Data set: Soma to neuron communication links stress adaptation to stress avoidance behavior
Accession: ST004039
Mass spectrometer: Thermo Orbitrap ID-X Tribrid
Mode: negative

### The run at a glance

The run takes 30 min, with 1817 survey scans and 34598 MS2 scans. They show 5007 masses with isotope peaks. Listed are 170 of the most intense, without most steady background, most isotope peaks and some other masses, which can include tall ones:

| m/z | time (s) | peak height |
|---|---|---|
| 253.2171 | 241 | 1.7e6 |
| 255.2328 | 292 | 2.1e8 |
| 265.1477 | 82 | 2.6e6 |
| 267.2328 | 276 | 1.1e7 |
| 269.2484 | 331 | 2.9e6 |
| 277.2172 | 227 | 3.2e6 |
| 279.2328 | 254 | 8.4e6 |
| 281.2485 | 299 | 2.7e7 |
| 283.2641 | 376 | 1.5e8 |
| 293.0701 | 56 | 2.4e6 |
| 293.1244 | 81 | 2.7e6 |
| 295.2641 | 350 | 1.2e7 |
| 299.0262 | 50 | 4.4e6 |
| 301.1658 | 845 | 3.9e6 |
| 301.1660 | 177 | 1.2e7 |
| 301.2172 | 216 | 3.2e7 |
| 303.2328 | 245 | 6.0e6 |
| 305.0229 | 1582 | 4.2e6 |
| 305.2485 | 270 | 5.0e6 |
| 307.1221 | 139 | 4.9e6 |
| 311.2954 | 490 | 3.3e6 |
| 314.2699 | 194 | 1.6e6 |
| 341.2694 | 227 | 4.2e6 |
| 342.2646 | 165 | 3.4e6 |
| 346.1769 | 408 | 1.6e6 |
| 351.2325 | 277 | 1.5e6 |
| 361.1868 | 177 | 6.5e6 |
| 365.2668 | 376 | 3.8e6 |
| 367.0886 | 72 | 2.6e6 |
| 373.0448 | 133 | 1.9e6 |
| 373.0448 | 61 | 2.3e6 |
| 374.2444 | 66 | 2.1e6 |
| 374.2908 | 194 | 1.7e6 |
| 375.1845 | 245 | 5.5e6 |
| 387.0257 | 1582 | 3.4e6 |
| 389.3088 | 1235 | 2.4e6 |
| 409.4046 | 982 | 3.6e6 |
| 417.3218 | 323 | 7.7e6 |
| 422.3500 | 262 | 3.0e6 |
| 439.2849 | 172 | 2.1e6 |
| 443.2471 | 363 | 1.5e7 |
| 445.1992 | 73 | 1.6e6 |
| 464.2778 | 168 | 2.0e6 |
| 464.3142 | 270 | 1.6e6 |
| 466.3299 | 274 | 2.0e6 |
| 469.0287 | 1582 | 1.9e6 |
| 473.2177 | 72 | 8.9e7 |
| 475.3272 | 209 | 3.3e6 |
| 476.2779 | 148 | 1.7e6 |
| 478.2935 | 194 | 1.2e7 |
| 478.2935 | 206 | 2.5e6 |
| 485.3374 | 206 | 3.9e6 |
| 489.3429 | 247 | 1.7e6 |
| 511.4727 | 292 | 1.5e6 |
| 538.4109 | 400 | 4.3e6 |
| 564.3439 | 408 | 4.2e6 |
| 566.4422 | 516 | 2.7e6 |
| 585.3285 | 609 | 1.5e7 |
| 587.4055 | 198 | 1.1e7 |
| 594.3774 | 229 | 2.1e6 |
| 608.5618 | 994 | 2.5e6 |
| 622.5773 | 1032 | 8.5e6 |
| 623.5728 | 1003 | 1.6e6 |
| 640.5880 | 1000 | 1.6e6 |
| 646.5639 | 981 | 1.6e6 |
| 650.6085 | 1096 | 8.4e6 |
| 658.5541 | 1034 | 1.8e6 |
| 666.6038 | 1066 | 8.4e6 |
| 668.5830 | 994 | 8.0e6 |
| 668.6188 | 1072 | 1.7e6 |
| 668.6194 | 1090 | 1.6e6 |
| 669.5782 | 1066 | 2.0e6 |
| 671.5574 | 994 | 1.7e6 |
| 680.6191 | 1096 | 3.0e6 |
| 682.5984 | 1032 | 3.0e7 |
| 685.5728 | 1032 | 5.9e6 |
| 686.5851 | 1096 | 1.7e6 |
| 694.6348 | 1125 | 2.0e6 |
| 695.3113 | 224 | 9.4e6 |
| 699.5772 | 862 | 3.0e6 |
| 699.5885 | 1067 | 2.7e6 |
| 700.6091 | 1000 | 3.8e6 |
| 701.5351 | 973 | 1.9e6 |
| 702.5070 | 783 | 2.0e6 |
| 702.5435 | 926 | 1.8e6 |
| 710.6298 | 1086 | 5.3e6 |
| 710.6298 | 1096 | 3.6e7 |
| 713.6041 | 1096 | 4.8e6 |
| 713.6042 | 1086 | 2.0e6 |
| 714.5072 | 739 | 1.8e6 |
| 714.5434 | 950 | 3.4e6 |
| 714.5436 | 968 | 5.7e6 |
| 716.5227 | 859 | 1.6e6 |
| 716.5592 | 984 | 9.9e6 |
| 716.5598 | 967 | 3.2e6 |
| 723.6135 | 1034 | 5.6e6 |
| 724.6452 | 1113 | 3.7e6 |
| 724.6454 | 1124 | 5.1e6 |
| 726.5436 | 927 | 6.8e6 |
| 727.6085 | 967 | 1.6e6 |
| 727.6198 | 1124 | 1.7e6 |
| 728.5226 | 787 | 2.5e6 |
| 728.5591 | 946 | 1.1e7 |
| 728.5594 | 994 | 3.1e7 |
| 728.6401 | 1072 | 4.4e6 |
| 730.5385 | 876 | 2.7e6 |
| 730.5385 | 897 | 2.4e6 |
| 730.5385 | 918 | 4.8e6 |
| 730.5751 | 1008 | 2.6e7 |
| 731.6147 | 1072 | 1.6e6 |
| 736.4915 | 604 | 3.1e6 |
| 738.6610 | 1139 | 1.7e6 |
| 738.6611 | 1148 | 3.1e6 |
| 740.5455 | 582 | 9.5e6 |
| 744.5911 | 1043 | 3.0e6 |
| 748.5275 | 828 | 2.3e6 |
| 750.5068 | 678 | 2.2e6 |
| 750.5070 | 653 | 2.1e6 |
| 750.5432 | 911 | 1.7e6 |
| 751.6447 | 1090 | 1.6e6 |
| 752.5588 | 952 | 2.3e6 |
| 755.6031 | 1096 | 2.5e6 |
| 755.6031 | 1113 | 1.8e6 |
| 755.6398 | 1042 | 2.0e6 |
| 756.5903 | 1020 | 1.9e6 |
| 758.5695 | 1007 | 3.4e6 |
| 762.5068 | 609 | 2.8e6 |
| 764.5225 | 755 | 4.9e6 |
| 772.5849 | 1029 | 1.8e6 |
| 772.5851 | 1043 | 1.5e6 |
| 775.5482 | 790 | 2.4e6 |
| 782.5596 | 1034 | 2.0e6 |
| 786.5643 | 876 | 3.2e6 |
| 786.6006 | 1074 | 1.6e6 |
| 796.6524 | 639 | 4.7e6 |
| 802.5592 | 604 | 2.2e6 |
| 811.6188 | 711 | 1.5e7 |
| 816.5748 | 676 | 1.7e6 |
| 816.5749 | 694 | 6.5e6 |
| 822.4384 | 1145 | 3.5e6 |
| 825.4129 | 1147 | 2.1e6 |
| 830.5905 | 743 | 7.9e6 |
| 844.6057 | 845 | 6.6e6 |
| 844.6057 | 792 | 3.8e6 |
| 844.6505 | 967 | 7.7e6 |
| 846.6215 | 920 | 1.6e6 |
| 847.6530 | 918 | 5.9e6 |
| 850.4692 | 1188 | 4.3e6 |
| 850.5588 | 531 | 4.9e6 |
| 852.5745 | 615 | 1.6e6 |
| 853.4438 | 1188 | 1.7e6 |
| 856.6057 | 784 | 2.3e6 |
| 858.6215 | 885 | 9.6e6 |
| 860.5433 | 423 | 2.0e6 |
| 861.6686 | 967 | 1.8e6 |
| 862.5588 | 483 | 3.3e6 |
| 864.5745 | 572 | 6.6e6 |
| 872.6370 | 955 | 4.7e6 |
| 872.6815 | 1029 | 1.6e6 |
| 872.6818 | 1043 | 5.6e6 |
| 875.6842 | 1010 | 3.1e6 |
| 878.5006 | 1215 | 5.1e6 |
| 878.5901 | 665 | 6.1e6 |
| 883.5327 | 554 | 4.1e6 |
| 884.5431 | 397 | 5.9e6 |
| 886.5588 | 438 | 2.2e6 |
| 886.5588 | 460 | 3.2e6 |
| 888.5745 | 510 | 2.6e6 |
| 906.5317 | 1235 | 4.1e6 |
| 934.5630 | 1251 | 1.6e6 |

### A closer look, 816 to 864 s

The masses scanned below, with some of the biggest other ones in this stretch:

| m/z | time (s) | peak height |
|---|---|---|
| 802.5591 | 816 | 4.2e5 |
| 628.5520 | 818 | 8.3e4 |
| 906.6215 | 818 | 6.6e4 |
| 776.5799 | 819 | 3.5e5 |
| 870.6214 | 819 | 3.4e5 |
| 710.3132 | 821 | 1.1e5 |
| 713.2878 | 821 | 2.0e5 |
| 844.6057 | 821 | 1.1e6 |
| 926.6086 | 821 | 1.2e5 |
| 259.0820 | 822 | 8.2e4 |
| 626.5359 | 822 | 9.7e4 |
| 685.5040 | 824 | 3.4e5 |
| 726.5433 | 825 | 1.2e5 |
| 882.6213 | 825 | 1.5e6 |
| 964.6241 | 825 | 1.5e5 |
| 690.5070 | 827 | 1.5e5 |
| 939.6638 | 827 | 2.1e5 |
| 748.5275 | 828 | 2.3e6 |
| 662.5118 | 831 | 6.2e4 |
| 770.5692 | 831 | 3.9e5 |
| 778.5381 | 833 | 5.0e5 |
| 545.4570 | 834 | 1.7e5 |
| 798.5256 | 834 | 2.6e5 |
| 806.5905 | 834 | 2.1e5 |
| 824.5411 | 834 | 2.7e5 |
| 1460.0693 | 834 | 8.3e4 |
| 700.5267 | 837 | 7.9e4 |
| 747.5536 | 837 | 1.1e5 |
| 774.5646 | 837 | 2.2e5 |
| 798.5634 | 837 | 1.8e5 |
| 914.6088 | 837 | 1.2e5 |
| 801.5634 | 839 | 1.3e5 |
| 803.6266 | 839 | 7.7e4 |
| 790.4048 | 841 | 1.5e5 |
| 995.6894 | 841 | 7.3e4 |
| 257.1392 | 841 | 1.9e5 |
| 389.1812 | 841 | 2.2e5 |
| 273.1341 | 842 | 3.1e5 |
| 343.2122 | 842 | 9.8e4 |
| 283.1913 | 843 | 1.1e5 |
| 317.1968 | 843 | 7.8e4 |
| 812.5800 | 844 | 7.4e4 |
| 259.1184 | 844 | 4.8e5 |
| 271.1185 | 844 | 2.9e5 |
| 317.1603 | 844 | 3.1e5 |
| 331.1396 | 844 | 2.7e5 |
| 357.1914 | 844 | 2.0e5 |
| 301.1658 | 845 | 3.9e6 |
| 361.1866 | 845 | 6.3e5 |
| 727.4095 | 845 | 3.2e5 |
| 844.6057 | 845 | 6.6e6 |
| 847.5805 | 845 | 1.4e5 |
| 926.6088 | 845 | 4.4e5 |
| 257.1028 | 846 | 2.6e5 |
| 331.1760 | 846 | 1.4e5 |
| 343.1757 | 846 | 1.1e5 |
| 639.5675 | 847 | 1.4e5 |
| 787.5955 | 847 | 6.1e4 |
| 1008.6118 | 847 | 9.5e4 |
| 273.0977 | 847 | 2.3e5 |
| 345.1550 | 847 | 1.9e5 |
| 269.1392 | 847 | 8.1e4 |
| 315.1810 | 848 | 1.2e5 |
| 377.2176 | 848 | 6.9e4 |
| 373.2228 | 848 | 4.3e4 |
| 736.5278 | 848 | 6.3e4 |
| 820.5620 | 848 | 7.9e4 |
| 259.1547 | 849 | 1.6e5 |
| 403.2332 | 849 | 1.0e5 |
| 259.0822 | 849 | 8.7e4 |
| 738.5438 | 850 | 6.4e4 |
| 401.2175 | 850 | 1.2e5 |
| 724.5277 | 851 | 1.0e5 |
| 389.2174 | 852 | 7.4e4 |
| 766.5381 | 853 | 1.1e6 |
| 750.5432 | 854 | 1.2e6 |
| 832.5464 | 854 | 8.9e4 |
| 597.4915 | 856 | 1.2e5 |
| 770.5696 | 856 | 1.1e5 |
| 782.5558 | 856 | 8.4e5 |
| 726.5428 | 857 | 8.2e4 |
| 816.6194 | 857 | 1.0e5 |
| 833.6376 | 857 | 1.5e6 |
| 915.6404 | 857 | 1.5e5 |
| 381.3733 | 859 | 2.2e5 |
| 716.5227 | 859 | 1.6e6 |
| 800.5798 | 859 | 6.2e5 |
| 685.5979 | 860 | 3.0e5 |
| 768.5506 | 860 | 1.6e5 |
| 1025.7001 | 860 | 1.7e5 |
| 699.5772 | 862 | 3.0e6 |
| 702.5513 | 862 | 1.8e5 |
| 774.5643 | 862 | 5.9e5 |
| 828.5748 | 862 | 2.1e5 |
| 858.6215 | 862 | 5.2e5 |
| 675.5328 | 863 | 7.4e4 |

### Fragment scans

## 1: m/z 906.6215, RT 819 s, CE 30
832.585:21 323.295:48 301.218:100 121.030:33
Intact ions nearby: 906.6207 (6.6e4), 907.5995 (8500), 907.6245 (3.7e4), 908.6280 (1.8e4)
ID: The ion is C51H89NO10P-. (p = 0.99). Likely class: Glycerophospholipids.
Annotated peaks: 121.030 C7H5O2-; 301.218 C20H29O2-; 323.295 C21H39O2-; 832.585 C48H83NO8P- (loss of C3H6O2)

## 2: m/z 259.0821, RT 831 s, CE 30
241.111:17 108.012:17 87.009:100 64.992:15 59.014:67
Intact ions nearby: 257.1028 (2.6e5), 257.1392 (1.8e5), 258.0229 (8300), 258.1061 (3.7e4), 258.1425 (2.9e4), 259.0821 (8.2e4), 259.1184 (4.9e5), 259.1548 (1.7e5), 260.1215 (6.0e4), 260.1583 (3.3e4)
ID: C11H15O7-; most likely C11H16O7 as [M-H]-. No structure assigned. (p = 0.72) The spectrum may be mixed.
Chance of each structure for C11H16O7 [M-H]-: CC(=O)C1(O)OC(C)C(O)(C(C)=O)C1(O)C(C)=O: 0.12; CC(=O)OC1C(C)OC(O)(C(C)=O)C1(O)C(C)=O: 0.04; CC(=O)OC1C(C)OC(O)(C(C)=O)C1OC(C)=O: 0.04; something else: 0.80
Annotated peaks: 59.014 C2H3O2-; 87.009 C3H3O3- (loss of C8H12O4)

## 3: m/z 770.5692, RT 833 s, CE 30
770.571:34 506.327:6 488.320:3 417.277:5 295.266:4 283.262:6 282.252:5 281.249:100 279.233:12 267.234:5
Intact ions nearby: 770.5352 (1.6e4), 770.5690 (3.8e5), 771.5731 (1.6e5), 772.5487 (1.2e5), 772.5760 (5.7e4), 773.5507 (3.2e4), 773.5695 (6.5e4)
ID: C43H81NO8P-; most likely C43H82NO8P as [M-H]-. No structure assigned. (p = 0.97). Likely class: Glycerophospholipids.
Chance of each structure for C43H82NO8P [M-H]-: PE-NMe2(18:1(11Z)/18:1(9Z)), CCCCCCC=CCCCCCCCCCC(=O)OCC(COP(=O)(O)OCCN(C)C)OC(=O)CCCCCCCC=CCCCCCCCC: 0.14; something else: 0.86
Annotated peaks: 267.234 C17H31O2-; 279.233 C18H31O2-; 281.249 C18H33O2-; 417.277 C22H42O5P-; 770.571 C43H81NO8P- precursor

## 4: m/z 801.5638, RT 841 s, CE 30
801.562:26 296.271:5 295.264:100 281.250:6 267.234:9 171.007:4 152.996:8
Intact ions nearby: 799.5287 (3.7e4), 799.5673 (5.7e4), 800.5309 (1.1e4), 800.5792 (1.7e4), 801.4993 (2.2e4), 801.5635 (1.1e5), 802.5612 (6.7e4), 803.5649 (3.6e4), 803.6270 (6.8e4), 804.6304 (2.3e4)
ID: [M-H]- of PG 19:1_19:1, C44H83O10P (rule-based lipid annotation).
Annotated peaks: 152.996 C3H6O5P-; 295.264 C19H35O2-; 801.562 C44H82O10P- precursor

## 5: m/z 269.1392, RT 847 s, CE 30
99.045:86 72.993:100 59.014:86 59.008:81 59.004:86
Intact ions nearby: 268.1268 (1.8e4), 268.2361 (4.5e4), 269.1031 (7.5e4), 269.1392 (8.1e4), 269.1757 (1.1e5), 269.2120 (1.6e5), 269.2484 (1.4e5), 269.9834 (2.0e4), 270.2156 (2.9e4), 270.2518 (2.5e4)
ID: The ion is C14H21O5-. (p = 0.90).
Annotated peaks: 59.014 C2H3O2-; 72.993 C2HO3- (loss of C12H20O2); 99.045 C5H7O2- (loss of C9H14O3)

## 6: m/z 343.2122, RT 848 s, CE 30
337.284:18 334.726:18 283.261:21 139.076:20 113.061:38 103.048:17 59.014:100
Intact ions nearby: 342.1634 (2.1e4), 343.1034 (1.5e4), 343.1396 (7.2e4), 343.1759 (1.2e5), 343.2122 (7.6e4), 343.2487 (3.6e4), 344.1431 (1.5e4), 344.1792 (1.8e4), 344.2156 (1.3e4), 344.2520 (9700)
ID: The ion is C18H31O6-. (p = 0.98).
Annotated peaks: 59.014 C2H3O2-; 113.061 C6H9O2-; 139.076 C8H11O2-

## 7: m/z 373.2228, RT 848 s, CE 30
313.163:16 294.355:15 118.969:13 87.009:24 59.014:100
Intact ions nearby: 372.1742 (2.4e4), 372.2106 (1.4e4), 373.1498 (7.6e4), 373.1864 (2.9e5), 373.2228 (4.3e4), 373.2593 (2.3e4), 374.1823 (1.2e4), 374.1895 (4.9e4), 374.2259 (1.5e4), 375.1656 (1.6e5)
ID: The ion is C19H33O7-. (p = 0.91).
Annotated peaks: 59.014 C2H3O2-; 87.009 C3H3O3-

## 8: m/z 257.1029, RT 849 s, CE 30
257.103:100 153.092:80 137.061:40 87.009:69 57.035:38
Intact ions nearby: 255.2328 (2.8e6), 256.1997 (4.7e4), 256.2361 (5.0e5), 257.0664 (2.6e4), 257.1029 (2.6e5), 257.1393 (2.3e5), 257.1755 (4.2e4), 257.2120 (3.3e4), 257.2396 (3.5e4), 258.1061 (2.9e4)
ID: The ion is C12H17O6-. (p = 0.97).
Annotated peaks: 57.035 C3H5O-; 87.009 C3H3O3- (loss of C9H14O3); 137.061 C8H9O2- (loss of C4H8O4); 153.092 C9H13O2- (loss of C3H4O4); 257.103 C12H17O6- precursor

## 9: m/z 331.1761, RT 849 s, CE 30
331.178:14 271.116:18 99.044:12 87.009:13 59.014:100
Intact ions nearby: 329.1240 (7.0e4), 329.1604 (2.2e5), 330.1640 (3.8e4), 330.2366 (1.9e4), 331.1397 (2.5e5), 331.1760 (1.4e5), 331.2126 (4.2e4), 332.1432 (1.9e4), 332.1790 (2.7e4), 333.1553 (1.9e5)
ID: The ion is C16H27O7-. (p = 0.98).
Annotated peaks: 59.014 C2H3O2-; 87.009 C3H3O3-; 99.044 C5H7O2-; 331.178 C16H27O7- precursor

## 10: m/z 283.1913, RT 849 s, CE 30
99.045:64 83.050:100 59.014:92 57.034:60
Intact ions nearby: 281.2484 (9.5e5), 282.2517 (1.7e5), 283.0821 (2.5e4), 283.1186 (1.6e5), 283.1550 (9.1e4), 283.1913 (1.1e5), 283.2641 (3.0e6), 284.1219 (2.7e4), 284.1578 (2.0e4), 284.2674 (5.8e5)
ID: The ion is C16H27O4-. (p = 0.99).
Chance of each structure for C15H26O2 [M+HCOO]-: 3,7,11-trimethyldodeca-2,6,10-triene-1,8-diol, CC(C)=CCC(O)C(C)=CCCC(C)=CCO: 0.05; (2E,6E,9xi)-Farnesol, CC(C)=CC(O)CC(C)=CCCC(C)=CCO: 0.04; 3,7,11-trimethyldodeca-2,6,10-triene-1,5-diol, CC(C)=CCCC(C)=CC(O)CC(C)=CCO: 0.03; something else: 0.88
Annotated peaks: 57.034 C3H5O-; 59.014 C2H3O2-; 83.050 C5H7O-; 99.045 C5H7O2- (loss of C11H20O2)

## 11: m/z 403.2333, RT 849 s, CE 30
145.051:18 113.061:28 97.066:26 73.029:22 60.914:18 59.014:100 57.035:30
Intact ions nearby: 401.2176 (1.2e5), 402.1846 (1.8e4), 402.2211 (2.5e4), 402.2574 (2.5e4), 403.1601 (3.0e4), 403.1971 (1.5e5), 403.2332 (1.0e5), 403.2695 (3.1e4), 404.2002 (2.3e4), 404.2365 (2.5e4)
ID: The ion is C20H35O8-. (p = 0.98).
Annotated peaks: 57.035 C3H5O-; 59.014 C2H3O2-; 73.029 C3H5O2-; 97.066 C6H9O-; 113.061 C6H9O2-; 145.051 C6H9O4-

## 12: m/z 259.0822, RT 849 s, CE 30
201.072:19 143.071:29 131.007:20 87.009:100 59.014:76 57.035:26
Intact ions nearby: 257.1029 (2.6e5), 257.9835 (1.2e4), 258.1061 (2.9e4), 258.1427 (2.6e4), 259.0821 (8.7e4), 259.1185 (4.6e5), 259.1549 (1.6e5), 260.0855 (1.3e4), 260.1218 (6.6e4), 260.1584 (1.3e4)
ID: The ion is C11H15O7-. (p = 0.99).
Annotated peaks: 57.035 C3H5O-; 59.014 C2H3O2-; 87.009 C3H3O3- (loss of C8H12O4); 143.071 C7H11O3- (loss of C4H4O4)

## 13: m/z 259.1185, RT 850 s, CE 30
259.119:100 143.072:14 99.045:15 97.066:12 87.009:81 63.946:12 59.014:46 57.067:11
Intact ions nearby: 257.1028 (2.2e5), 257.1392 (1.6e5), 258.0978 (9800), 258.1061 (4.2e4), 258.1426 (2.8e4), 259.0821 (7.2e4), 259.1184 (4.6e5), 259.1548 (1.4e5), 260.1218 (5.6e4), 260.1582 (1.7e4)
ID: The ion is C12H19O6-. (p = 1.00).
Annotated peaks: 59.014 C2H3O2-; 87.009 C3H3O3- (loss of C9H16O3); 97.066 C6H9O- (loss of C6H10O5); 99.045 C5H7O2- (loss of C7H12O4); 143.072 C7H11O3- (loss of C5H8O3); 259.119 C12H19O6- precursor

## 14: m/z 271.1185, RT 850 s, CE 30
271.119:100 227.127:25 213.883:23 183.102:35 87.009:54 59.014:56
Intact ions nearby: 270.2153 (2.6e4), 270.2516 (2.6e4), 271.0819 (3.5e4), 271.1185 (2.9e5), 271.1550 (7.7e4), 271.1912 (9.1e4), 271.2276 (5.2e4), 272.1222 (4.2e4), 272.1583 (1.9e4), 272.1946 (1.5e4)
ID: The ion is C13H19O6-. (p = 0.99).
Annotated peaks: 59.014 C2H3O2-; 87.009 C3H3O3- (loss of C10H16O3); 183.102 C10H15O3- (loss of C3H4O3); 271.119 C13H19O6- precursor

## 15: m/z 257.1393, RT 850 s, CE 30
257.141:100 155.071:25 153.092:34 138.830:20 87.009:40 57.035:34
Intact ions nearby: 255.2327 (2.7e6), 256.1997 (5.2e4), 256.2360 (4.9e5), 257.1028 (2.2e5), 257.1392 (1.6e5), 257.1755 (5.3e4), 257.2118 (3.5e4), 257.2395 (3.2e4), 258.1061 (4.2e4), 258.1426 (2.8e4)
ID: The ion is C13H21O5-. (p = 0.97).
Annotated peaks: 57.035 C3H5O-; 87.009 C3H3O3- (loss of C10H18O2); 153.092 C9H13O2- (loss of C4H8O3); 155.071 C8H11O3- (loss of C5H10O2); 257.141 C13H21O5- precursor

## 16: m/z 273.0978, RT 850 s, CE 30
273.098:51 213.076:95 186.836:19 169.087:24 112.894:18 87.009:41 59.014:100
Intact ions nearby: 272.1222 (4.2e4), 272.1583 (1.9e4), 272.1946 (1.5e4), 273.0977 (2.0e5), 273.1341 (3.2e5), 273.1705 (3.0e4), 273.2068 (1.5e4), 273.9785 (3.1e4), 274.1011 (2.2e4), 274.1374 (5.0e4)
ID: The ion is C12H17O7-. (p = 0.99).
Annotated peaks: 59.014 C2H3O2-; 87.009 C3H3O3- (loss of C9H14O4); 169.087 C9H13O3- (loss of C3H4O4); 213.076 C10H13O5- (loss of C2H4O2); 273.098 C12H17O7- precursor

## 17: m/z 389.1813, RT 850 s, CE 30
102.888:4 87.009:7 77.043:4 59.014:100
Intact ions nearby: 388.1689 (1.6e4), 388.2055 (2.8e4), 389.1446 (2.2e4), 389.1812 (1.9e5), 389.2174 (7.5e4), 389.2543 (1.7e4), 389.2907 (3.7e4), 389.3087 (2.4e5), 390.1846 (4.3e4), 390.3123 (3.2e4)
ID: The ion is C18H29O9-. (p = 0.94).
Annotated peaks: 59.014 C2H3O2-; 87.009 C3H3O3-

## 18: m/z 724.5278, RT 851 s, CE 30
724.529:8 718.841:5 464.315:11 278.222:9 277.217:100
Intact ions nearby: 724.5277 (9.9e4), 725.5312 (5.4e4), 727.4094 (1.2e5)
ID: Lipid PE O-36:4 (C41H76NO7P, [M-H]-); chains and positions are not fixed. (p = 0.90).
Annotated peaks: 277.217 C18H29O2-; 464.315 C23H47NO6P-; 724.529 C41H75NO7P- precursor

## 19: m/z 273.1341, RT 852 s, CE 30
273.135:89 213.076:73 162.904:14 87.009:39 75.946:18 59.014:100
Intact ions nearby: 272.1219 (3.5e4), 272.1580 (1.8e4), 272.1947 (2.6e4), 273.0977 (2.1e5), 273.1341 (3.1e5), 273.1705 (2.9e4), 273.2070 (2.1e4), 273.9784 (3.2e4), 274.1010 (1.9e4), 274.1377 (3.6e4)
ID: The ion is C13H21O6-. (p = 0.95).
Annotated peaks: 59.014 C2H3O2-; 87.009 C3H3O3- (loss of C10H18O3); 213.076 C10H13O5- (loss of C3H8O); 273.135 C13H21O6- precursor

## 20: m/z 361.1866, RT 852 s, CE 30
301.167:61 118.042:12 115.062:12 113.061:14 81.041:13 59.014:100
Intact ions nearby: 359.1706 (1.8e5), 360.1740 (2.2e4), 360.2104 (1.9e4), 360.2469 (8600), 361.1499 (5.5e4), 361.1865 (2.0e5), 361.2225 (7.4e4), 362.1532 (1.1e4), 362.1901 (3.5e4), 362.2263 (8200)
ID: The ion is C17H29O8-. (p = 0.94).
Annotated peaks: 59.014 C2H3O2-; 113.061 C6H9O2-; 118.042 C8H6O-•

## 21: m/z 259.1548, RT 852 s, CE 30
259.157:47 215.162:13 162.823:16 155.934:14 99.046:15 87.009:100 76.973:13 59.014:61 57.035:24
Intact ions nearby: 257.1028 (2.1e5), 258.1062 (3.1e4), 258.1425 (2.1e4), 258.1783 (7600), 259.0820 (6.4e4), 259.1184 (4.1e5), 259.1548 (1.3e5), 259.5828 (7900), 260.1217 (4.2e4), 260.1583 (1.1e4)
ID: The ion is C13H23O5-. (p = 1.00).
Annotated peaks: 57.035 C3H5O-; 59.014 C2H3O2-; 87.009 C3H3O3- (loss of C10H20O2); 99.046 C5H7O2- (loss of C8H16O3); 259.157 C13H23O5- precursor

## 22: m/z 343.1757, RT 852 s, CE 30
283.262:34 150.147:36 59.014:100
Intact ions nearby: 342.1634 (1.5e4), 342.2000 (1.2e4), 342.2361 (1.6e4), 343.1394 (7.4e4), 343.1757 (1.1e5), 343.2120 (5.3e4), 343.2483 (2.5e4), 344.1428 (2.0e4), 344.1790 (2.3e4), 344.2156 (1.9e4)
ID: The ion is C17H27O7-. (p = 0.93).
Annotated peaks: 59.014 C2H3O2-

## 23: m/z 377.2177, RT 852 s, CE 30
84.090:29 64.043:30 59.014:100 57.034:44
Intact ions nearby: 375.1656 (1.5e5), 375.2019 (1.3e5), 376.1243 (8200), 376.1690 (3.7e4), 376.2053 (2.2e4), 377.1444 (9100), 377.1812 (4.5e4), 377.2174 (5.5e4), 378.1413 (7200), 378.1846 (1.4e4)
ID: The ion is C18H33O8-. (p = 0.91).
Annotated peaks: 57.034 C3H5O-; 59.014 C2H3O2-

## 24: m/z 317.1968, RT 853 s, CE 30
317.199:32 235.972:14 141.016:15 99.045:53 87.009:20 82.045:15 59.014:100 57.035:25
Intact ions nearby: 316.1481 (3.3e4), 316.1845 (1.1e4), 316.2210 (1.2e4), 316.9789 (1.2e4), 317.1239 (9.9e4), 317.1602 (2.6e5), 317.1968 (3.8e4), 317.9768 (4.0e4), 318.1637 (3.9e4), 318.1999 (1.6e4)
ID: The ion is C16H29O6-. (p = 0.98).
Annotated peaks: 57.035 C3H5O-; 59.014 C2H3O2-; 87.009 C3H3O3-; 99.045 C5H7O2-; 317.199 C16H29O6- precursor

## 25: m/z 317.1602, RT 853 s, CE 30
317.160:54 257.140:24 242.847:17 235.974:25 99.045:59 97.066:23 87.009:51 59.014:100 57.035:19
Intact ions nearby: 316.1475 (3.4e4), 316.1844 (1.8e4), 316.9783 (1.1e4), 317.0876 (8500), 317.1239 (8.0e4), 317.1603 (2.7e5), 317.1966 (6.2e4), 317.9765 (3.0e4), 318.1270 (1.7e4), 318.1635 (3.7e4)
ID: Tentative composition C15H25O7-. (p = 0.84).
Annotated peaks: 57.035 C3H5O-; 59.014 C2H3O2-; 87.009 C3H3O3-; 97.066 C6H9O-; 99.045 C5H7O2-; 257.140 C13H21O5- (loss of C2H4O2); 317.160 C15H25O7- precursor

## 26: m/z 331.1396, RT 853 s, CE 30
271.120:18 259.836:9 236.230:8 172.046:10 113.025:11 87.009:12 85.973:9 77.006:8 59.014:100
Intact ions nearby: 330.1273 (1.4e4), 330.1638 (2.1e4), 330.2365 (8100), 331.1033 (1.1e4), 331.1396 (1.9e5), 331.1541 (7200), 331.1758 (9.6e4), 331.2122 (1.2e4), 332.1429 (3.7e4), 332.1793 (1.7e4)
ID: The ion is C15H23O8-. (p = 0.99).
Annotated peaks: 59.014 C2H3O2-; 87.009 C3H3O3-; 113.025 C5H5O3-; 271.120 C13H19O6- (loss of C2H4O2)

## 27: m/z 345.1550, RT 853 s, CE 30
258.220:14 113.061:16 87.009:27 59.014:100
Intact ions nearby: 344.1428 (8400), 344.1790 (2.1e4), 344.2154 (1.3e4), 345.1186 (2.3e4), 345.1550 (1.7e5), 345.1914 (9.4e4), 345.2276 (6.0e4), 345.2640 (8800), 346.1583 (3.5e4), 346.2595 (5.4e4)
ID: The ion is C16H25O8-. (p = 0.97).
Annotated peaks: 59.014 C2H3O2-; 87.009 C3H3O3-; 113.061 C6H9O2-

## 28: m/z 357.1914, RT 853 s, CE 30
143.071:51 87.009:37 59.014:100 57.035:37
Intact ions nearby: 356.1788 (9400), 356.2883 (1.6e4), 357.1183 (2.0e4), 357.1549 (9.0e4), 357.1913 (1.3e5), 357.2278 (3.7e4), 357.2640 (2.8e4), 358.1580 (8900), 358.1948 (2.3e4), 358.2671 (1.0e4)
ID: The ion is C18H29O7-. (p = 0.94).
Annotated peaks: 57.035 C3H5O-; 59.014 C2H3O2-; 87.009 C3H3O3-; 143.071 C7H11O3-

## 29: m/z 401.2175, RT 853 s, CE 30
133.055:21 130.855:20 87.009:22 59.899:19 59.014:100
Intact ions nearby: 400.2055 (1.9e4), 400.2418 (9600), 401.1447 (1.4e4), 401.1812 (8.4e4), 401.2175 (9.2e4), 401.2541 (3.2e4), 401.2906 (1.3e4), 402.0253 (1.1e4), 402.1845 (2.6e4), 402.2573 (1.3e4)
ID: The ion is C20H33O8-. (p = 1.00).
Annotated peaks: 59.014 C2H3O2-; 87.009 C3H3O3-

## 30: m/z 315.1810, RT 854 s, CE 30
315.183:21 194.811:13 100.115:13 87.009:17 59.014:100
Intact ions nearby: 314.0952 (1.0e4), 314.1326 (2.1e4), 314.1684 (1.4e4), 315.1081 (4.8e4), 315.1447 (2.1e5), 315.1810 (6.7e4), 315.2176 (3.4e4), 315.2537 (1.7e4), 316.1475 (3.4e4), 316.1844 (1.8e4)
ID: The ion is C16H27O6-. (p = 0.90).
Annotated peaks: 59.014 C2H3O2-; 87.009 C3H3O3-; 315.183 C16H27O6- precursor

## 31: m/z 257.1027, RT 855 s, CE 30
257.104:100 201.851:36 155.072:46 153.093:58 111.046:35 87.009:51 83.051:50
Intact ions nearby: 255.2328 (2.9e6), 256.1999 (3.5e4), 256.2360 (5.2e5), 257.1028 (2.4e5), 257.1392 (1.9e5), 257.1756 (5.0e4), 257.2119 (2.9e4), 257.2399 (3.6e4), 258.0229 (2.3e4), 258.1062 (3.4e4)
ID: The ion is C12H17O6-. (p = 0.98).
Annotated peaks: 83.051 C5H7O- (loss of C7H10O5); 87.009 C3H3O3- (loss of C9H14O3); 111.046 C6H7O2- (loss of C6H10O4); 153.093 C9H13O2- (loss of C3H4O4); 155.072 C8H11O3- (loss of C4H6O3); 257.104 C12H17O6- precursor

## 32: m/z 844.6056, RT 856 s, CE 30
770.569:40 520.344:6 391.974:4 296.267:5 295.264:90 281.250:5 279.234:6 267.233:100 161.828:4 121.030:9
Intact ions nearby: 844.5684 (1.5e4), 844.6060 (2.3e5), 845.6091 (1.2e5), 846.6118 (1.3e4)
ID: The fragments point to phosphatidylcholine: PC 17:1_19:1, C44H84NO8P, [M+CH3COO]-.
Annotated peaks: 121.030 C7H5O2-; 267.233 C17H31O2-; 279.234 C18H31O2-; 295.264 C19H35O2-; 770.569 C43H81NO8P- (loss of C3H6O2)

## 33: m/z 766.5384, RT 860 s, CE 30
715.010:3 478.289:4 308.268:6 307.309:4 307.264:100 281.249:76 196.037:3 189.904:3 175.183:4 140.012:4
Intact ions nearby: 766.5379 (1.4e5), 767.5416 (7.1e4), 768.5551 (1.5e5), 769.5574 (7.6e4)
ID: C43H77NO8P-; most likely C43H78NO8P as [M-H]-. No structure assigned. (p = 0.99). Likely class: Glycerophospholipids.
Annotated peaks: 140.012 C2H7NO4P-; 281.249 C18H33O2-; 307.264 C20H35O2-

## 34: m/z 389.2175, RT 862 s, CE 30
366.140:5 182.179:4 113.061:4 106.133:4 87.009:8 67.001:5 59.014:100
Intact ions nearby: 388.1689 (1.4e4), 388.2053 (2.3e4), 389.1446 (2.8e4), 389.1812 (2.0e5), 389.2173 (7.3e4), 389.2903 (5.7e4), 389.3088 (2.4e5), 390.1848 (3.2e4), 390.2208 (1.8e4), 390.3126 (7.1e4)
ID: The ion is C19H33O8-. (p = 0.95).
Annotated peaks: 59.014 C2H3O2-; 87.009 C3H3O3-; 113.061 C6H9O2-

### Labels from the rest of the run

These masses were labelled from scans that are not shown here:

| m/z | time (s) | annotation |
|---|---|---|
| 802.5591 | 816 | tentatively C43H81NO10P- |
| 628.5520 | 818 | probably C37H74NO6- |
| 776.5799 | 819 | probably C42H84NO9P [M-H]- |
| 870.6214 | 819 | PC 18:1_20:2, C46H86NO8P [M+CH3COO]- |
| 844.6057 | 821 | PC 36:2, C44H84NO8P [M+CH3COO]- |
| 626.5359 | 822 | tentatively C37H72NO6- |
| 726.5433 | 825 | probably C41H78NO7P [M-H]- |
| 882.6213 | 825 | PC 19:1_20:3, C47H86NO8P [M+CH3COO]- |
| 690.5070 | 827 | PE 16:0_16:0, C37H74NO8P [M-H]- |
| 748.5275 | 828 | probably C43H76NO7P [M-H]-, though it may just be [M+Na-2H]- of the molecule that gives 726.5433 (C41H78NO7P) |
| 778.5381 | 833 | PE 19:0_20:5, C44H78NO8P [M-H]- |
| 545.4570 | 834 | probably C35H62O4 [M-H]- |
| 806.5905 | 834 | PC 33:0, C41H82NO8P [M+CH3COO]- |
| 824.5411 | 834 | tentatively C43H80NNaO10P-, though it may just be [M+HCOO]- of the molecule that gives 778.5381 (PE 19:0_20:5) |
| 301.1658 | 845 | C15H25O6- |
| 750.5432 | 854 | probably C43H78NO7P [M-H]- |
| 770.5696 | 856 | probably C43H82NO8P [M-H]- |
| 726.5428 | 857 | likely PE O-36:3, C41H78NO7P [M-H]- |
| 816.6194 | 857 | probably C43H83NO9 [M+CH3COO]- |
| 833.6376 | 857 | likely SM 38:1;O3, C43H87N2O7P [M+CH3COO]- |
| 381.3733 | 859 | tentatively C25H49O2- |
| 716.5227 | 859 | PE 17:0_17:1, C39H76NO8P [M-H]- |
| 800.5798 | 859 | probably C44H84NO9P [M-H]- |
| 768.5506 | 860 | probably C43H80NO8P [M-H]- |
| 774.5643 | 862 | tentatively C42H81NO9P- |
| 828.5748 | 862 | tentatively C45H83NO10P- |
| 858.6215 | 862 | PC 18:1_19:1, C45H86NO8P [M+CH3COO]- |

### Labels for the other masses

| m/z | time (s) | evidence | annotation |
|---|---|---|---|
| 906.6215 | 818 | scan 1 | C51H89NO10P- |
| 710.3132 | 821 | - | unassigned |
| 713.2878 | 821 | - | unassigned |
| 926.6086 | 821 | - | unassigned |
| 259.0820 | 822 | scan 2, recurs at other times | probably C11H16O7 [M-H]- (the spectrum may be mixed) (perhaps background, or a peak's tail) |
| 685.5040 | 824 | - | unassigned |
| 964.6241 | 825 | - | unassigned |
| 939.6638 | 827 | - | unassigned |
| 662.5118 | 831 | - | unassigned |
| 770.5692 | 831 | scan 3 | probably C43H82NO8P [M-H]- |
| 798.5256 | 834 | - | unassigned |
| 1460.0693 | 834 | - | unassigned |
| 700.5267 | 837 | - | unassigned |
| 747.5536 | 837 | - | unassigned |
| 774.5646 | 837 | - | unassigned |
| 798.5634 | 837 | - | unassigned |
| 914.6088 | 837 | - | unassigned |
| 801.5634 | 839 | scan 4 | PG 19:1_19:1 or its isomer BMP, C44H83O10P [M-H]- |
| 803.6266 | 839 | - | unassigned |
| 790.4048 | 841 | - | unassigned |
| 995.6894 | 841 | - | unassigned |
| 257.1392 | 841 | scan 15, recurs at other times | C13H21O5- (perhaps background, or a peak's tail) |
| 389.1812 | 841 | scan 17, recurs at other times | C18H29O9- (perhaps background, or a peak's tail) |
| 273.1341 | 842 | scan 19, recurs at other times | C13H21O6- (perhaps background, or a peak's tail) |
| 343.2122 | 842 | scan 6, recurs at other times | C18H31O6- (perhaps background, or a peak's tail) |
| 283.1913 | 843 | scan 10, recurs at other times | C16H27O4- (perhaps background, or a peak's tail) |
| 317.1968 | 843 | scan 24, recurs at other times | C16H29O6- (perhaps background, or a peak's tail) |
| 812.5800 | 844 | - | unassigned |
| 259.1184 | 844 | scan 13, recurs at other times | C12H19O6- (perhaps background, or a peak's tail) |
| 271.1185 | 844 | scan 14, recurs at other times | C13H19O6- (perhaps background, or a peak's tail) |
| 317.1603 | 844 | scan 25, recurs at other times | tentatively C15H25O7- (perhaps background, or a peak's tail) |
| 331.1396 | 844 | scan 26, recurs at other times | C15H23O8- (perhaps background, or a peak's tail) |
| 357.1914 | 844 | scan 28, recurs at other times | C18H29O7- (perhaps background, or a peak's tail) |
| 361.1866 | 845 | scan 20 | C17H29O8- |
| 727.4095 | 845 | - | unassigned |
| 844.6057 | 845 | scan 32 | PC 17:1_19:1, C44H84NO8P [M+CH3COO]- |
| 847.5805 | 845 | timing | probably [M+NO3]- of the molecule that gives 844.6057 (PC 17:1_19:1) |
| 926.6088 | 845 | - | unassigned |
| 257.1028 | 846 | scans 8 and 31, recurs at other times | C12H17O6- (perhaps background, or a peak's tail) |
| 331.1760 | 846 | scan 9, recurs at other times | C16H27O7- (perhaps background, or a peak's tail) |
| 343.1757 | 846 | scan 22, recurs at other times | C17H27O7- (perhaps background, or a peak's tail) |
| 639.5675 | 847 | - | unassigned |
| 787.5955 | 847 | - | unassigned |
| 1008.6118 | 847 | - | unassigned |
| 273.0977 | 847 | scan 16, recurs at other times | C12H17O7- (perhaps background, or a peak's tail) |
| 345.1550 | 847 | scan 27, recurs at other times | C16H25O8- (perhaps background, or a peak's tail) |
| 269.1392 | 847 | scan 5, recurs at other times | C14H21O5- (perhaps background, or a peak's tail) |
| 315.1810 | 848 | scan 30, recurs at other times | C16H27O6- (perhaps background, or a peak's tail) |
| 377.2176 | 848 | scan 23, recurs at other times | C18H33O8- (perhaps background, or a peak's tail) |
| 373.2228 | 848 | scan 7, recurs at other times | C19H33O7- (perhaps background, or a peak's tail) |
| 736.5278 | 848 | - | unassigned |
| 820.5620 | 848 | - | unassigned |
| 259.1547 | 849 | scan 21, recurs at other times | C13H23O5- (perhaps background, or a peak's tail) |
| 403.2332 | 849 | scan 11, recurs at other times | C20H35O8- (perhaps background, or a peak's tail) |
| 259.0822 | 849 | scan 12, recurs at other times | C11H15O7- (perhaps background, or a peak's tail) |
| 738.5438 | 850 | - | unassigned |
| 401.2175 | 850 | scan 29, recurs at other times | C20H33O8- (perhaps background, or a peak's tail) |
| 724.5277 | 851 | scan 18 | PE O-36:4, C41H76NO7P [M-H]- |
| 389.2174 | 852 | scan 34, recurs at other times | C19H33O8- (perhaps background, or a peak's tail) |
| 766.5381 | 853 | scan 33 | probably C43H78NO8P [M-H]- |
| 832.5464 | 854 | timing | probably [M-H+CH3COONa]- of the molecule that gives 750.5432 (C43H78NO7P) |
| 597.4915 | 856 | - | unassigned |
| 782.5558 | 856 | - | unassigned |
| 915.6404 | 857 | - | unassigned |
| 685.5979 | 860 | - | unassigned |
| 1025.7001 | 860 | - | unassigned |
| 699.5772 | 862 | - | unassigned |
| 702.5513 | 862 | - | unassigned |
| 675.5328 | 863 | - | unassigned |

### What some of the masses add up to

- At 845 s, 2 masses probably come from one molecule, PC 17:1_19:1 (C44H84NO8P): 844.6057 [M+CH3COO]- and 847.5805 [M+NO3]-.
- At 854 s, 2 masses probably come from one molecule, C43H78NO7P: 750.5432 [M-H]- and 832.5464 [M-H+CH3COONa]-.